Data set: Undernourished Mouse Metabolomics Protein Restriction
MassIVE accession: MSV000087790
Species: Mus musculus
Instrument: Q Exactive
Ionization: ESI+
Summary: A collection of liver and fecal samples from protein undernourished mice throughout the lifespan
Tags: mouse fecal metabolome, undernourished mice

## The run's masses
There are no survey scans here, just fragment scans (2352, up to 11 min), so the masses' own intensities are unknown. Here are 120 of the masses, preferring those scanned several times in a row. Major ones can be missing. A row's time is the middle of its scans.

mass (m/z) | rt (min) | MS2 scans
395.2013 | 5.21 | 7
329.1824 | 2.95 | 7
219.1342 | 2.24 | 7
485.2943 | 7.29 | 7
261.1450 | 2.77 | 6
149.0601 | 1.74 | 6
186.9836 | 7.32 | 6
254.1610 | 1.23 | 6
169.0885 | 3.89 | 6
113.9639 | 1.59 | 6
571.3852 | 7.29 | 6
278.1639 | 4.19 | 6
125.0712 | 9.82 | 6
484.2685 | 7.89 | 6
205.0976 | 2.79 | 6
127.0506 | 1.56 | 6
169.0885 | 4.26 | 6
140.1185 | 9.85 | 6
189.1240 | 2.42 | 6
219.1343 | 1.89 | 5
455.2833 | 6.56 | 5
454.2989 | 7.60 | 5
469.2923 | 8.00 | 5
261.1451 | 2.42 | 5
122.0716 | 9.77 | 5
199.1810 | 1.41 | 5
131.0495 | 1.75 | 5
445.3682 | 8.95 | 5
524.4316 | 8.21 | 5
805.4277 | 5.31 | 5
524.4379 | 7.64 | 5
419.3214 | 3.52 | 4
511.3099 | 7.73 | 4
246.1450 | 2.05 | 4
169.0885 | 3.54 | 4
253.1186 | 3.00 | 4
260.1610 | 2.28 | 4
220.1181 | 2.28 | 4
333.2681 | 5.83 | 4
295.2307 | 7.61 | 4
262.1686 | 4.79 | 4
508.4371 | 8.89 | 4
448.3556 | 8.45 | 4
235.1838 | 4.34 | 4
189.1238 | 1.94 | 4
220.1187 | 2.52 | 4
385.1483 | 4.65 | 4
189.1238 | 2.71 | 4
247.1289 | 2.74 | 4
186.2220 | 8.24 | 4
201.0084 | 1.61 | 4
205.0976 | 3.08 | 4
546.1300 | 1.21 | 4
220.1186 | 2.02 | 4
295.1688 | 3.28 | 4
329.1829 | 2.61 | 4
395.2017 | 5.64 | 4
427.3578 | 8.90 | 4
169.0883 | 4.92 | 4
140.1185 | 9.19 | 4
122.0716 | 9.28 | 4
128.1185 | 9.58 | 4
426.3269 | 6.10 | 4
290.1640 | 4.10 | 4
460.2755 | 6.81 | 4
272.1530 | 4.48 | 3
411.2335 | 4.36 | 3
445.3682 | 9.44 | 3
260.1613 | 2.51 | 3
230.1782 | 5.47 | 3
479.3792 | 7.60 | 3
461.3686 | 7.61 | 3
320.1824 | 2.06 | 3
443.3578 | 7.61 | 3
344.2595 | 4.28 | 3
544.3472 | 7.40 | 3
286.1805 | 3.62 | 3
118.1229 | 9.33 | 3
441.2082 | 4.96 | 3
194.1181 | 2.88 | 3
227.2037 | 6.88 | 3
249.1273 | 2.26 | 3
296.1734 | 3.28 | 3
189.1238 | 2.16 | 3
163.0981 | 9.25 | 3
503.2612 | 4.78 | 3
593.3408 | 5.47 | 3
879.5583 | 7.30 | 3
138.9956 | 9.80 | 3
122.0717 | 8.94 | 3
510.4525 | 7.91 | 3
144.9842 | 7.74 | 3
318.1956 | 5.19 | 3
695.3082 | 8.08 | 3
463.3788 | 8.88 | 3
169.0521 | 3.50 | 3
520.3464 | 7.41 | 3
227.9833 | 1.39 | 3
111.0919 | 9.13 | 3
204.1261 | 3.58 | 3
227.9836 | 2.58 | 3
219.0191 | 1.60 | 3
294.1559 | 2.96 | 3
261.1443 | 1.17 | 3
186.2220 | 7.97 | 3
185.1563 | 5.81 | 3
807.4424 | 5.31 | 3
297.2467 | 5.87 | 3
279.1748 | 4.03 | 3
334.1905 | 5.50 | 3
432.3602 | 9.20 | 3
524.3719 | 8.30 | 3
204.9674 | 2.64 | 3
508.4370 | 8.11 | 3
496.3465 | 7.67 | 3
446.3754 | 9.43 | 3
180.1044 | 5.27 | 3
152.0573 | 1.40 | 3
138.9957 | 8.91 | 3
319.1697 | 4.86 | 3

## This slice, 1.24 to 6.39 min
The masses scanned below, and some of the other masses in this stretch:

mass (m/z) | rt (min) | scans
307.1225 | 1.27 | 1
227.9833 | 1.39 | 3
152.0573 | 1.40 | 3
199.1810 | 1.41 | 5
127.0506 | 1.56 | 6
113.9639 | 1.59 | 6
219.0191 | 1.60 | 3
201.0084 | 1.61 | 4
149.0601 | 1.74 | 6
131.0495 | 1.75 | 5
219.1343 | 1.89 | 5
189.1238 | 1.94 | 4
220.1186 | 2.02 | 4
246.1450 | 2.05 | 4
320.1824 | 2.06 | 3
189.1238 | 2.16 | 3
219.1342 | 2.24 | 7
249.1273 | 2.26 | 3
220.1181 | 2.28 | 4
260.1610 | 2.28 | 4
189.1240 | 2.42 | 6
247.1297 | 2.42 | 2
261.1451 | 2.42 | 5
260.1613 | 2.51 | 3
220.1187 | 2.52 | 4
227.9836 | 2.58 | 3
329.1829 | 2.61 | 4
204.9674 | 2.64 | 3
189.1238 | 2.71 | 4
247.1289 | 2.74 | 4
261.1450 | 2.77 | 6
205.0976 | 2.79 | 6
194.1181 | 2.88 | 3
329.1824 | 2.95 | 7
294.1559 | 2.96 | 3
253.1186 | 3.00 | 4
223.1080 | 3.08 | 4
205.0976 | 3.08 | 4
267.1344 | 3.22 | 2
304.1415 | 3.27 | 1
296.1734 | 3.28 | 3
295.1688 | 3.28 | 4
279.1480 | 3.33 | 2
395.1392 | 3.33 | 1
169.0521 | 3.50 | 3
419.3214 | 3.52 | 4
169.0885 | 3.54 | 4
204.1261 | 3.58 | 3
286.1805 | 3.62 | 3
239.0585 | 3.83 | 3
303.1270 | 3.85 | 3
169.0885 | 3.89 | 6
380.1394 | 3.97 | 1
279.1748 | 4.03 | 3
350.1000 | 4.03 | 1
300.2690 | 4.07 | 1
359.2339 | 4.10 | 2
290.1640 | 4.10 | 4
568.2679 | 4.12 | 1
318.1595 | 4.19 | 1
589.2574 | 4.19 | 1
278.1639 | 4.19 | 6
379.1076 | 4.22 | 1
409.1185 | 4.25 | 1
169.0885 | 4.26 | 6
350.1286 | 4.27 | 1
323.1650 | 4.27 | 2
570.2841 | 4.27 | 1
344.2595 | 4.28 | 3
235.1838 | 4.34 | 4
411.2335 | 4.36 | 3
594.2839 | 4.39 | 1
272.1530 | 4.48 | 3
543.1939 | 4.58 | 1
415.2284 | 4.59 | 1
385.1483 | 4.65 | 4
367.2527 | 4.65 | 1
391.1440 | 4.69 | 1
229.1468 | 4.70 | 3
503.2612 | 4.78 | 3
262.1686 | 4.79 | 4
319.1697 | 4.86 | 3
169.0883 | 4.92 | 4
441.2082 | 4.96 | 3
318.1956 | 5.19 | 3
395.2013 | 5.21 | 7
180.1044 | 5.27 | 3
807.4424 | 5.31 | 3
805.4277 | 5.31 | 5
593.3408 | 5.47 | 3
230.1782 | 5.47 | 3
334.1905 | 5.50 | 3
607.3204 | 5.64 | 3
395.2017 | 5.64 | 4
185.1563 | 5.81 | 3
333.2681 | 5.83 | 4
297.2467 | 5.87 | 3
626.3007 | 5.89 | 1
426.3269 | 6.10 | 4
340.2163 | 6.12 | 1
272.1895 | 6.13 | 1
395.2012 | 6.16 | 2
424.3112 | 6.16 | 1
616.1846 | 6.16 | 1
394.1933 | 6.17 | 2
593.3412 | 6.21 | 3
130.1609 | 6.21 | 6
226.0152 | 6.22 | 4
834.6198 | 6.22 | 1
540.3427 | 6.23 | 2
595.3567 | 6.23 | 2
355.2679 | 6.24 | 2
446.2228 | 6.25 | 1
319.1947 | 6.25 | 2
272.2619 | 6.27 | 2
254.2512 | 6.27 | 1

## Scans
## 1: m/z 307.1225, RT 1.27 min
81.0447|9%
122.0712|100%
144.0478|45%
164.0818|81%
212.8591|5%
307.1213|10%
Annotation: Likely formula C14H19N4O2S ([M]+, ion C14H19N4O2S+).
Fragment ions: 81.0447: C4H5N2+; 122.0712: C6H8N3+ (C8H11NO2S lost); 144.0478: C6H10NOS+ (C8H9N3O lost); 164.0818: C8H10N3O+ (C6H9NOS lost); 307.1213: C14H19N4O2S+ (precursor)
Ranked candidates for C14H19N4O2S [M]+: 0.20 CC(=O)Nc1nc(C)ncc1C[n+]1csc(CCO)c1C (in silico); 0.09 CC(=O)OCCc1sc[n+](Cc2cnc(C)nc2N)c1C; 0.03 CC(=O)Nc1ccc(C[n+]2csc(CCO)c2C)c(N)n1; 0.68 other

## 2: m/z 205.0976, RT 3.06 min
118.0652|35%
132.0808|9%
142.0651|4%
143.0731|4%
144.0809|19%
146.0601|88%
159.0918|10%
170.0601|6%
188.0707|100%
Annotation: Neutral formula C11H12N2O2 ([M+H]+); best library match Tryptophan, SMILES NC(Cc1c[nH]c2ccccc12)C(=O)O.
Fragment ions: 118.0652: C8H8N+ (*c1c[nH]c2ccccc12); 132.0808: C9H10N+ (*Cc1c[nH]c2ccccc12); 142.0651: C10H8N+ (CH5NO2 lost); 144.0809: C10H10N+ (CH3NO2 lost); 146.0601: C9H8NO+ (C2H5NO lost); 159.0918: C10H11N2+ tryptophan immonium; 170.0601: C11H8NO+ (H2O + NH3 lost); 188.0707: C11H10NO2+ (NH3 lost)

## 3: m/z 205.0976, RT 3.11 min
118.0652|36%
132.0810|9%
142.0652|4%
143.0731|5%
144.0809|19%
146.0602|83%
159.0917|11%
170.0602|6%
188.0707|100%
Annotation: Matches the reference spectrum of Tryptophan. Formula C11H12N2O2, ion [M+H]+, structure c12ccccc1c(CC(N)C(=O)O)c[nH]2.
Fragment ions: 118.0652: C8H8N+ (*c1c[nH]c2ccccc12); 132.0810: C9H10N+ (*Cc1c[nH]c2ccccc12); 142.0652: C10H8N+ (CH5NO2 lost); 144.0809: C10H10N+ (CH3NO2 lost); 146.0602: C9H8NO+ (C2H5NO lost); 159.0917: C10H11N2+ tryptophan immonium; 170.0602: C11H8NO+ (H2O + NH3 lost); 188.0707: C11H10NO2+ (NH3 lost)

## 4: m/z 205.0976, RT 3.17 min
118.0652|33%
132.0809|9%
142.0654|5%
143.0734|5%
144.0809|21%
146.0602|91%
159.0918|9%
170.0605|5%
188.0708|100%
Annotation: Tryptophan, C11H12N2O2, [M+H]+, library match (level 2). SMILES NC(Cc1c[nH]c2ccccc12)C(=O)O.
Fragment ions: 118.0652: C8H8N+ (*c1c[nH]c2ccccc12); 132.0809: C9H10N+ (*Cc1c[nH]c2ccccc12); 142.0654: C10H8N+ (CH5NO2 lost); 144.0809: C10H10N+ (CH3NO2 lost); 146.0602: C9H8NO+ (C2H5NO lost); 159.0918: C10H11N2+ tryptophan immonium; 170.0605: C11H8NO+ (H2O + NH3 lost); 188.0708: C11H10NO2+ (NH3 lost)

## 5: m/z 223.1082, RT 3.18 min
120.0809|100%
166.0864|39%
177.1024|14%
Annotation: Level 2: Glycyl-L-phenylalanine | C11H14N2O3 | [M+H]+ | NCC(=O)NC(Cc1ccccc1)C(=O)O.
Fragment ions: 120.0809: C8H10N+ phenylalanine immonium; 166.0864: C9H12NO2+ (*NC(Cc1ccccc1)C(=O)O); 177.1024: C10H13N2O+ (CH2O2 lost)

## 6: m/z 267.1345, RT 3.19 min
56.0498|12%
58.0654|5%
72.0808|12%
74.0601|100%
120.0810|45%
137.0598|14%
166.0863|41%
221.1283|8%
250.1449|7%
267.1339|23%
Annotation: C13H18N2O4, seen as [M+H]+. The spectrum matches H-Thr-Phe-OH, CC(O)C(N)C(=O)NC(Cc1ccccc1)C(=O)O (MSI level 2).
Fragment ions: 56.0498: C3H6N+; 58.0654: C3H8N+; 72.0808: C4H10N+ (C9H9NO4 lost); 74.0601: C3H8NO+ (C10H11NO3 lost); 120.0810: C8H10N+ phenylalanine immonium; 137.0598: C8H9O2+ (C5H10N2O2 lost); 166.0863: C9H12NO2+ (*NC(Cc1ccccc1)C(=O)O); 221.1283: C12H17N2O2+ (CH2O2 lost); 267.1339: C13H19N2O4+ (precursor)

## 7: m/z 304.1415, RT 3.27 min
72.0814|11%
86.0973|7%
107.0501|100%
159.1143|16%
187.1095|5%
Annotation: Likely formula C13H18O7 ([M+NH4]+, ion C13H22NO7+).
Fragment ions: 107.0501: C7H7O+ (C6H15NO6 lost)
Ranked candidates for C13H18O7 [M+NH4]+: 0.21 Salicin, OCc1ccccc1OC1OC(CO)C(O)C(O)C1O; 0.04 2-hydroxybenzyl beta-d-glucopyranoside, OCC1OC(OCc2ccccc2O)C(O)C(O)C1O; 0.04 Gastrodin, OCc1ccc(OC2OC(CO)C(O)C(O)C2O)cc1; 0.71 other

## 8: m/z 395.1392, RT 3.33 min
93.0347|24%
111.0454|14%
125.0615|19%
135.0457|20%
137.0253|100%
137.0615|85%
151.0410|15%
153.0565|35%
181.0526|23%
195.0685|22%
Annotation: The ion is best explained as C15H17F2N8O3+.
Fragment ions: 93.0347: C3H6FO2+; 111.0454: C3H8FO3+; 125.0615: C4H10FO3+; 135.0457: C5H8FO3+; 137.0253: C5H2FN4+; 137.0615: C5H10FO3+; 151.0410: C6H4FN4+; 153.0565: C6H6FN4+

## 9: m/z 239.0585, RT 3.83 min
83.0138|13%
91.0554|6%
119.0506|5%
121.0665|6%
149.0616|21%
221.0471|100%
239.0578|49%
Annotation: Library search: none. No formula scored well. Neutral losses: H2O to 221.0471. Small ions: 83.0138 C4H3O2+.

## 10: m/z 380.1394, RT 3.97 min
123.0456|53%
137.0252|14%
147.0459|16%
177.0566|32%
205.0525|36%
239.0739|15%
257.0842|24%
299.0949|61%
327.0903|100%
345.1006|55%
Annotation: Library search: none. No formula scored well. Neutral losses: H2O + NH3 to 345.1006.

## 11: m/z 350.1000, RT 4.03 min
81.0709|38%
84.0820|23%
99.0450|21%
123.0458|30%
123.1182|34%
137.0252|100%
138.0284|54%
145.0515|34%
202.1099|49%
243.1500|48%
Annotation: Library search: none. Candidate ion formulas, none certain: C16H20N3O2S2+ 0.40. Small ions: 99.0450 C5H7O2+, 81.0709 C6H9+.

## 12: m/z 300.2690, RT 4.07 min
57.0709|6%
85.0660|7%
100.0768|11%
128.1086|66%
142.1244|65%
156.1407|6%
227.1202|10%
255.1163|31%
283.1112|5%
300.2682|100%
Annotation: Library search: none. No formula scored well. Small ions: 100.0768 C5H10NO+, 57.0709 C4H9+.

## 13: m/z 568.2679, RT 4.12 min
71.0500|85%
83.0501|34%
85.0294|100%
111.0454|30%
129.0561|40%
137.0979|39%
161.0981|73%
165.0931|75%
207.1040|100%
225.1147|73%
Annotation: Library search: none. No formula scored well. Small ions: 85.0294 C4H5O2+, 83.0501 C5H7O+, 71.0500 C4H7O+.

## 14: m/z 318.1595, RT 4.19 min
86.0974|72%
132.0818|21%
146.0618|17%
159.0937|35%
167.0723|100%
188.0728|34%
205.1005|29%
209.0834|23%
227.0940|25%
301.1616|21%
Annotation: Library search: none. No formula scored well. Small ions: 132.0818 C9H10N+, 86.0974 C5H12N+. Commonly read as 86.0974 (leucine or isoleucine immonium), though other structures fit.

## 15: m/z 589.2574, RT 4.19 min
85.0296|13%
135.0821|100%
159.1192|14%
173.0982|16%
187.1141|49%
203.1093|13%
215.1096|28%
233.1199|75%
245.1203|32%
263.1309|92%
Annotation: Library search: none. No formula scored well.

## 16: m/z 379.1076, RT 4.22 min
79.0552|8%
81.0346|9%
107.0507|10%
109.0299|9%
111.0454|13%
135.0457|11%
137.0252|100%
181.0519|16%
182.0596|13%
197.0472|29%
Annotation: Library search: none. No formula scored well. Small ions: 81.0346 C5H5O+, 79.0552 C6H7+.

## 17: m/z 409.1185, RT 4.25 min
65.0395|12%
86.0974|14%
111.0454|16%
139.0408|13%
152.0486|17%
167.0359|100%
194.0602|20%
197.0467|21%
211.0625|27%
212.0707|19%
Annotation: Formula C15H14F2N8O4 ([M+H]+), rings plus double bonds: 12. No structure assigned.
Fragment ions: 86.0974: C5H12N+; 111.0454: C3H8FO3+

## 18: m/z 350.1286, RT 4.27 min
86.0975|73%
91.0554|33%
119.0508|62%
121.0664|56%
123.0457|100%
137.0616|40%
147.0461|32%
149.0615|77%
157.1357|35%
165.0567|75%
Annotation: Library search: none. No formula scored well. Small ions: 86.0975 C5H12N+. Commonly read as 86.0975 (leucine or isoleucine immonium), though other structures fit.

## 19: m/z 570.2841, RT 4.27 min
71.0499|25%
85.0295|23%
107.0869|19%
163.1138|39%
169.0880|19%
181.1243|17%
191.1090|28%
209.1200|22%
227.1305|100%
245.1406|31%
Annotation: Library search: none. No formula scored well. Small ions: 85.0295 C4H5O2+, 71.0499 C4H7O+.

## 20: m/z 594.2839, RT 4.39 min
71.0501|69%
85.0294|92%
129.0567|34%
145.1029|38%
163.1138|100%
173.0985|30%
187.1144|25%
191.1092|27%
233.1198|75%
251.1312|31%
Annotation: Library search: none. No formula scored well. Small ions: 85.0294 C4H5O2+, 71.0501 C4H7O+.

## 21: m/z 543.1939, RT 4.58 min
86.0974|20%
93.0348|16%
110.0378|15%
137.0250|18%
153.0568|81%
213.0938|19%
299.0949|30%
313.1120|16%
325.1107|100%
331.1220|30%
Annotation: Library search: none. No formula scored well. Small ions: 86.0974 C5H12N+. Commonly read as 86.0974 (leucine or isoleucine immonium), though other structures fit.

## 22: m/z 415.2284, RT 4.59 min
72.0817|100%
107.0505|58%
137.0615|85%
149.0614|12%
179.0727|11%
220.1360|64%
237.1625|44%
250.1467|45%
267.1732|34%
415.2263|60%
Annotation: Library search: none. No formula scored well. Small ions: 72.0817 C4H10N+.

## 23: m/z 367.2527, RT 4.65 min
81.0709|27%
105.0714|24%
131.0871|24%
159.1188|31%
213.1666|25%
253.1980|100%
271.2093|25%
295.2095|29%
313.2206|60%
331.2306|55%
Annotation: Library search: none. No formula scored well. Neutral losses: 2 H2O to 331.2306, 3 H2O to 313.2206. Small ions: 81.0709 C6H9+.

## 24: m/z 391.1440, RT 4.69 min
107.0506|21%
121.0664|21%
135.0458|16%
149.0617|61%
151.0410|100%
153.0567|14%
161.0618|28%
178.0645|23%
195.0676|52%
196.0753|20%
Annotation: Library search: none. No formula scored well.

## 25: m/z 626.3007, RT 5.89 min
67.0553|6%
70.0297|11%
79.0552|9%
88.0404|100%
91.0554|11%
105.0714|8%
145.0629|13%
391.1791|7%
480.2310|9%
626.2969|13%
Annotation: Best formula C33H36FN9O3 as [M+H]+; not identified further.
Fragment ions: 70.0297: C3H4NO+; 88.0404: C3H6NO2+; 91.0554: C4H8FO+; 105.0714: C5H10FO+; 626.2969: C33H37FN9O3+ (precursor)

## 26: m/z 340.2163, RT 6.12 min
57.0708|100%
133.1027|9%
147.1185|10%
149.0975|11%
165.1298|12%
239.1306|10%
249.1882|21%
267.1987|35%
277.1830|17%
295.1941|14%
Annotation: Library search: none. No formula scored well. Neutral losses: CH3NO to 295.1941. Small ions: 57.0708 C4H9+.

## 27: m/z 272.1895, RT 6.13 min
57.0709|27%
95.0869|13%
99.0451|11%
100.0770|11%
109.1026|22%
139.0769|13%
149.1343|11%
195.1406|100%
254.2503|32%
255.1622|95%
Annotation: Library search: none. No formula scored well. Neutral losses: NH3 to 255.1622. Small ions: 57.0709 C4H9+.

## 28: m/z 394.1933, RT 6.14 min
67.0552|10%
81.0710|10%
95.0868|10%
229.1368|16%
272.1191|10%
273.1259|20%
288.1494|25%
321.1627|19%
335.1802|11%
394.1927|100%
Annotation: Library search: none. No formula scored well. Small ions: 81.0710 C6H9+, 67.0552 C5H7+.

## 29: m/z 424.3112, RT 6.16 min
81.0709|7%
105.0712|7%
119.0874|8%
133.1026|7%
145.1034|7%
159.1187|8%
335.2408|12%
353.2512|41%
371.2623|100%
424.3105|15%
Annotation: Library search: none. No formula scored well. Small ions: 81.0709 C6H9+.

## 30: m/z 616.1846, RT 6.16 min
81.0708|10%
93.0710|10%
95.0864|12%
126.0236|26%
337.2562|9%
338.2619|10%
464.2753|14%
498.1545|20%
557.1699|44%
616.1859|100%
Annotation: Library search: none. No formula scored well. Small ions: 95.0864 C7H11+, 93.0710 C7H9+, 81.0708 C6H9+.

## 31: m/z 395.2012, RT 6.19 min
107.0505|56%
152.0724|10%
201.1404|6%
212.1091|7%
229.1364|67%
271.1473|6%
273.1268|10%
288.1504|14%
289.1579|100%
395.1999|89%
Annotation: Best ion formula, uncertain: C20H31N2O4S+.
Fragment ions: 212.1091: C11H18NOS+ (C9H13NO3 lost); 229.1364: C11H21N2OS+ (C9H10O3 lost); 271.1473: C13H23N2O2S+ (C7H8O2 lost); 273.1268: C12H21N2O3S+ (C8H10O lost); 289.1579: C13H25N2O3S+ (C7H6O lost); 395.1999: C20H31N2O4S+ (precursor)

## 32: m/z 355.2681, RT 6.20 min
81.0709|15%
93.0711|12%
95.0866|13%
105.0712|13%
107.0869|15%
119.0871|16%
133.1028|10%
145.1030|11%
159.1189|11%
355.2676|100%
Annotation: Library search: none. No formula scored well. Small ions: 95.0866 C7H11+, 81.0709 C6H9+.

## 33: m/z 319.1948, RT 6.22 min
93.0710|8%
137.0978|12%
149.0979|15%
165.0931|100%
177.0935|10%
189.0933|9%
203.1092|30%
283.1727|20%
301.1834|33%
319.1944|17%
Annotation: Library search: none. No formula scored well. Neutral losses: H2O to 301.1834, 2 H2O to 283.1727.

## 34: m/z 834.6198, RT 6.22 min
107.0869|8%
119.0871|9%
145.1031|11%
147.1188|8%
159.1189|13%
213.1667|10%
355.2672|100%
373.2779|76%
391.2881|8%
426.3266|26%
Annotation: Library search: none. No formula scored well.

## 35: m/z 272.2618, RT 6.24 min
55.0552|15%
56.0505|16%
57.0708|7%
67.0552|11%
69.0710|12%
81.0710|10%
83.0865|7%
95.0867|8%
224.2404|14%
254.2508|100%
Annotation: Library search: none. No formula scored well. Neutral losses: H2O to 254.2508. Small ions: 69.0710 C5H9+, 67.0552 C5H7+, 57.0708 C4H9+, 56.0505 C3H6N+, 55.0552 C4H7+.

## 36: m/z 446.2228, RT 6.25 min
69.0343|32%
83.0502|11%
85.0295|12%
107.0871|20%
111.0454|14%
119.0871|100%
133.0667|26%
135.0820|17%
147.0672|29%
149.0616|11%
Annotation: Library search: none. No formula scored well. Small ions: 85.0295 C4H5O2+, 83.0502 C5H7O+, 69.0343 C4H5O+.

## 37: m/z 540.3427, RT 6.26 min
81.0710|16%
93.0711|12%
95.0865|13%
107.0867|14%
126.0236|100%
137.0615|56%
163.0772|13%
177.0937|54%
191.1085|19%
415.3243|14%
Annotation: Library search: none. No formula scored well. Small ions: 95.0865 C7H11+.

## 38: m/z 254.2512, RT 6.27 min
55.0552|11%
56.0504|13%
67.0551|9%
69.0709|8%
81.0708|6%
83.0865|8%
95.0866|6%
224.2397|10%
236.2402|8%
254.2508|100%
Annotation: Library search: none. No formula scored well. Neutral losses: H2O to 236.2402, CH2O to 224.2397.

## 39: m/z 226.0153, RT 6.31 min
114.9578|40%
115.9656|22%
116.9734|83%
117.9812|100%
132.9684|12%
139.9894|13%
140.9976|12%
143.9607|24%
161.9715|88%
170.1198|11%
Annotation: Reads as inorganic or metal-containing ion.

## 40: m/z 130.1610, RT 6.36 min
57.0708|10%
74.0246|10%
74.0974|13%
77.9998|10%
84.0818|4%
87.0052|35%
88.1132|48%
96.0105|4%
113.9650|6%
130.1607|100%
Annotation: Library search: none. No formula scored well. Neutral losses: C3H6 to 88.1132, C4H8 to 74.0974. Small ions: 74.0974 C4H12N+, 57.0708 C4H9+.

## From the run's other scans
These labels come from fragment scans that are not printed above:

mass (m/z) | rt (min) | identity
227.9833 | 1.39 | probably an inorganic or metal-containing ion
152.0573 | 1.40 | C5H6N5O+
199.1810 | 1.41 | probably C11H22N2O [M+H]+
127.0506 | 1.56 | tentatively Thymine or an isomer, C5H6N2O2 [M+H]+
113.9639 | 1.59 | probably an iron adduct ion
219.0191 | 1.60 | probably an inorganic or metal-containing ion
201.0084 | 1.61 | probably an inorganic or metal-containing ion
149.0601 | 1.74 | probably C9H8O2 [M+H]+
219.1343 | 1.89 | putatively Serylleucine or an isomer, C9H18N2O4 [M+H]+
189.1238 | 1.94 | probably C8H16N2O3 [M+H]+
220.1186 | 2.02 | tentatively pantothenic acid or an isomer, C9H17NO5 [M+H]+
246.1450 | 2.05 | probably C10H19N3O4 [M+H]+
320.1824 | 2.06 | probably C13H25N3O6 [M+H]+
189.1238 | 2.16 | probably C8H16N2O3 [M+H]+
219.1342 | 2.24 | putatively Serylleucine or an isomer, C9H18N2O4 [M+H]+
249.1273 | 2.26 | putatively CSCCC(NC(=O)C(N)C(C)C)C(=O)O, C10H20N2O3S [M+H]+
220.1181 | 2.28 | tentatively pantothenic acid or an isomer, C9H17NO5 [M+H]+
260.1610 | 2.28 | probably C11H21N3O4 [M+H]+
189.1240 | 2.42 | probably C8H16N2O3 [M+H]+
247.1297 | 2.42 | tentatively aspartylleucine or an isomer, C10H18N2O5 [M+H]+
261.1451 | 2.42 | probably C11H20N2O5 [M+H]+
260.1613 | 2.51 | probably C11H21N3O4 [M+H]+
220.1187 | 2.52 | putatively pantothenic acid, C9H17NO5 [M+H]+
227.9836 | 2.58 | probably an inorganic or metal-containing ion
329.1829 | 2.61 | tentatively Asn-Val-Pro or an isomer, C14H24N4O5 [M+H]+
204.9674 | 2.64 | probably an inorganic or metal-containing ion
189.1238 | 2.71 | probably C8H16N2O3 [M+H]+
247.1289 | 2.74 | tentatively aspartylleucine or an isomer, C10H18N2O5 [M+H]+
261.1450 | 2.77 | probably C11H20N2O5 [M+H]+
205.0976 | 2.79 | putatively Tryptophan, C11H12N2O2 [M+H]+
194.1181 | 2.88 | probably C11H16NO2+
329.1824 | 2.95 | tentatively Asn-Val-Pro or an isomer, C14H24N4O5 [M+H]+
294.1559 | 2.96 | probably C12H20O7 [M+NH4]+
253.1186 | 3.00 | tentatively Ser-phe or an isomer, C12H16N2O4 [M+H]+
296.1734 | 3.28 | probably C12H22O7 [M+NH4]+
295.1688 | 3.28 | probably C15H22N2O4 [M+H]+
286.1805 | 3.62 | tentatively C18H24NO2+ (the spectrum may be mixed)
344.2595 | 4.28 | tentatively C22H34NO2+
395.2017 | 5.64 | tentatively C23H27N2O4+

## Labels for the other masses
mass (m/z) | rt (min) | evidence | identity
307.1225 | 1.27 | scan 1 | probably C14H19N4O2S [M]+
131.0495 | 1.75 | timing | probably [M+H-H2O]+ of the molecule that gives 149.0601 (C9H8O2)
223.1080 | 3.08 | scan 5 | putatively Glycyl-L-phenylalanine, C11H14N2O3 [M+H]+
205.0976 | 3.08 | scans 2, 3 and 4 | putatively Tryptophan, C11H12N2O2 [M+H]+
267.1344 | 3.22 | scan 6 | putatively H-Thr-Phe-OH, C13H18N2O4 [M+H]+
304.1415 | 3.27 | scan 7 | probably C13H18O7 [M+NH4]+
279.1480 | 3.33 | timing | probably [M+H]+ of the molecule that gives 296.1734 (C12H22O7)
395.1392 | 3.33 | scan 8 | C15H17F2N8O3+
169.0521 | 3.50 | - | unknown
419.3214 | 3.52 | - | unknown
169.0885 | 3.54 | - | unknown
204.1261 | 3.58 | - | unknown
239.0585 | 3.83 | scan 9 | unknown
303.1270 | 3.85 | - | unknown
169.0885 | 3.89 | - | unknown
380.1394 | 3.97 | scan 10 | unknown
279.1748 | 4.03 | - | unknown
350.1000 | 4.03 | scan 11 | unknown
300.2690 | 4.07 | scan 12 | unknown
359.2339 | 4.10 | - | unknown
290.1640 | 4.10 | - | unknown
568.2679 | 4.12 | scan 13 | unknown
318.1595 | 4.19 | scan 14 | unknown
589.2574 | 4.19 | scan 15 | unknown
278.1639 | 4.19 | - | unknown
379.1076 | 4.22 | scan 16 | unknown
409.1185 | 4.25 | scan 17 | probably C15H14F2N8O4 [M+H]+
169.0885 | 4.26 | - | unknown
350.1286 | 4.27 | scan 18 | unknown
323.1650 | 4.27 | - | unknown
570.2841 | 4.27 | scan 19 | unknown
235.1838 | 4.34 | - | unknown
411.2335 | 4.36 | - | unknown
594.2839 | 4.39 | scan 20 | unknown
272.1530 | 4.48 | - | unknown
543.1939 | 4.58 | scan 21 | unknown
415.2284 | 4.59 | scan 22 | unknown
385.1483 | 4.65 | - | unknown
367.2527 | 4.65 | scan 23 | unknown
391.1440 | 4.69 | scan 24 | unknown
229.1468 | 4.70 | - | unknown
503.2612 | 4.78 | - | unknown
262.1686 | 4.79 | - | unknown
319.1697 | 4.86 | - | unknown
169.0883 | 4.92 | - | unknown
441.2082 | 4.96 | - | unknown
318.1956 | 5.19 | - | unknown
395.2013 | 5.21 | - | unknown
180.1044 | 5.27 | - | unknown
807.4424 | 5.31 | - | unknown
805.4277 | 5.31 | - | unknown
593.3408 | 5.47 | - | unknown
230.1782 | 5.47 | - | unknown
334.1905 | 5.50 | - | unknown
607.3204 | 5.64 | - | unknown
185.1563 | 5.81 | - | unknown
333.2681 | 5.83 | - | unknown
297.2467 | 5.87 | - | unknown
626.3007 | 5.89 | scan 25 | probably C33H36FN9O3 [M+H]+
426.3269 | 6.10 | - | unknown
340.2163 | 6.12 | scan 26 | unknown
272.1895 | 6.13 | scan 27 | unknown
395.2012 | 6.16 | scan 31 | tentatively C20H31N2O4S+
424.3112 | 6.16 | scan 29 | unknown
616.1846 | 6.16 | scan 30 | unknown
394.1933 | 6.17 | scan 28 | unknown
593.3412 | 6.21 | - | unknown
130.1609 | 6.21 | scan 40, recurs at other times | unknown (perhaps background, or a peak's tail)
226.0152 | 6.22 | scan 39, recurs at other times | probably an inorganic or metal-containing ion (perhaps background, or a peak's tail)
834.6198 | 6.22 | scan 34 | unknown
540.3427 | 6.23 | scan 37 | unknown
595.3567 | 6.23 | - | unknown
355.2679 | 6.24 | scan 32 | unknown
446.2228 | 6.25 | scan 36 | unknown
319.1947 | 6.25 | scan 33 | unknown
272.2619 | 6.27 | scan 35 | unknown
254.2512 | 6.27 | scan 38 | unknown

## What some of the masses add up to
- At 1.74 min, 2 masses probably come from one molecule, C9H8O2: 149.0601 [M+H]+ and 131.0495 [M+H-H2O]+.
- At 3.28 min, 2 masses probably come from one molecule, C12H22O7: 296.1734 [M+NH4]+ and 279.1480 [M+H]+.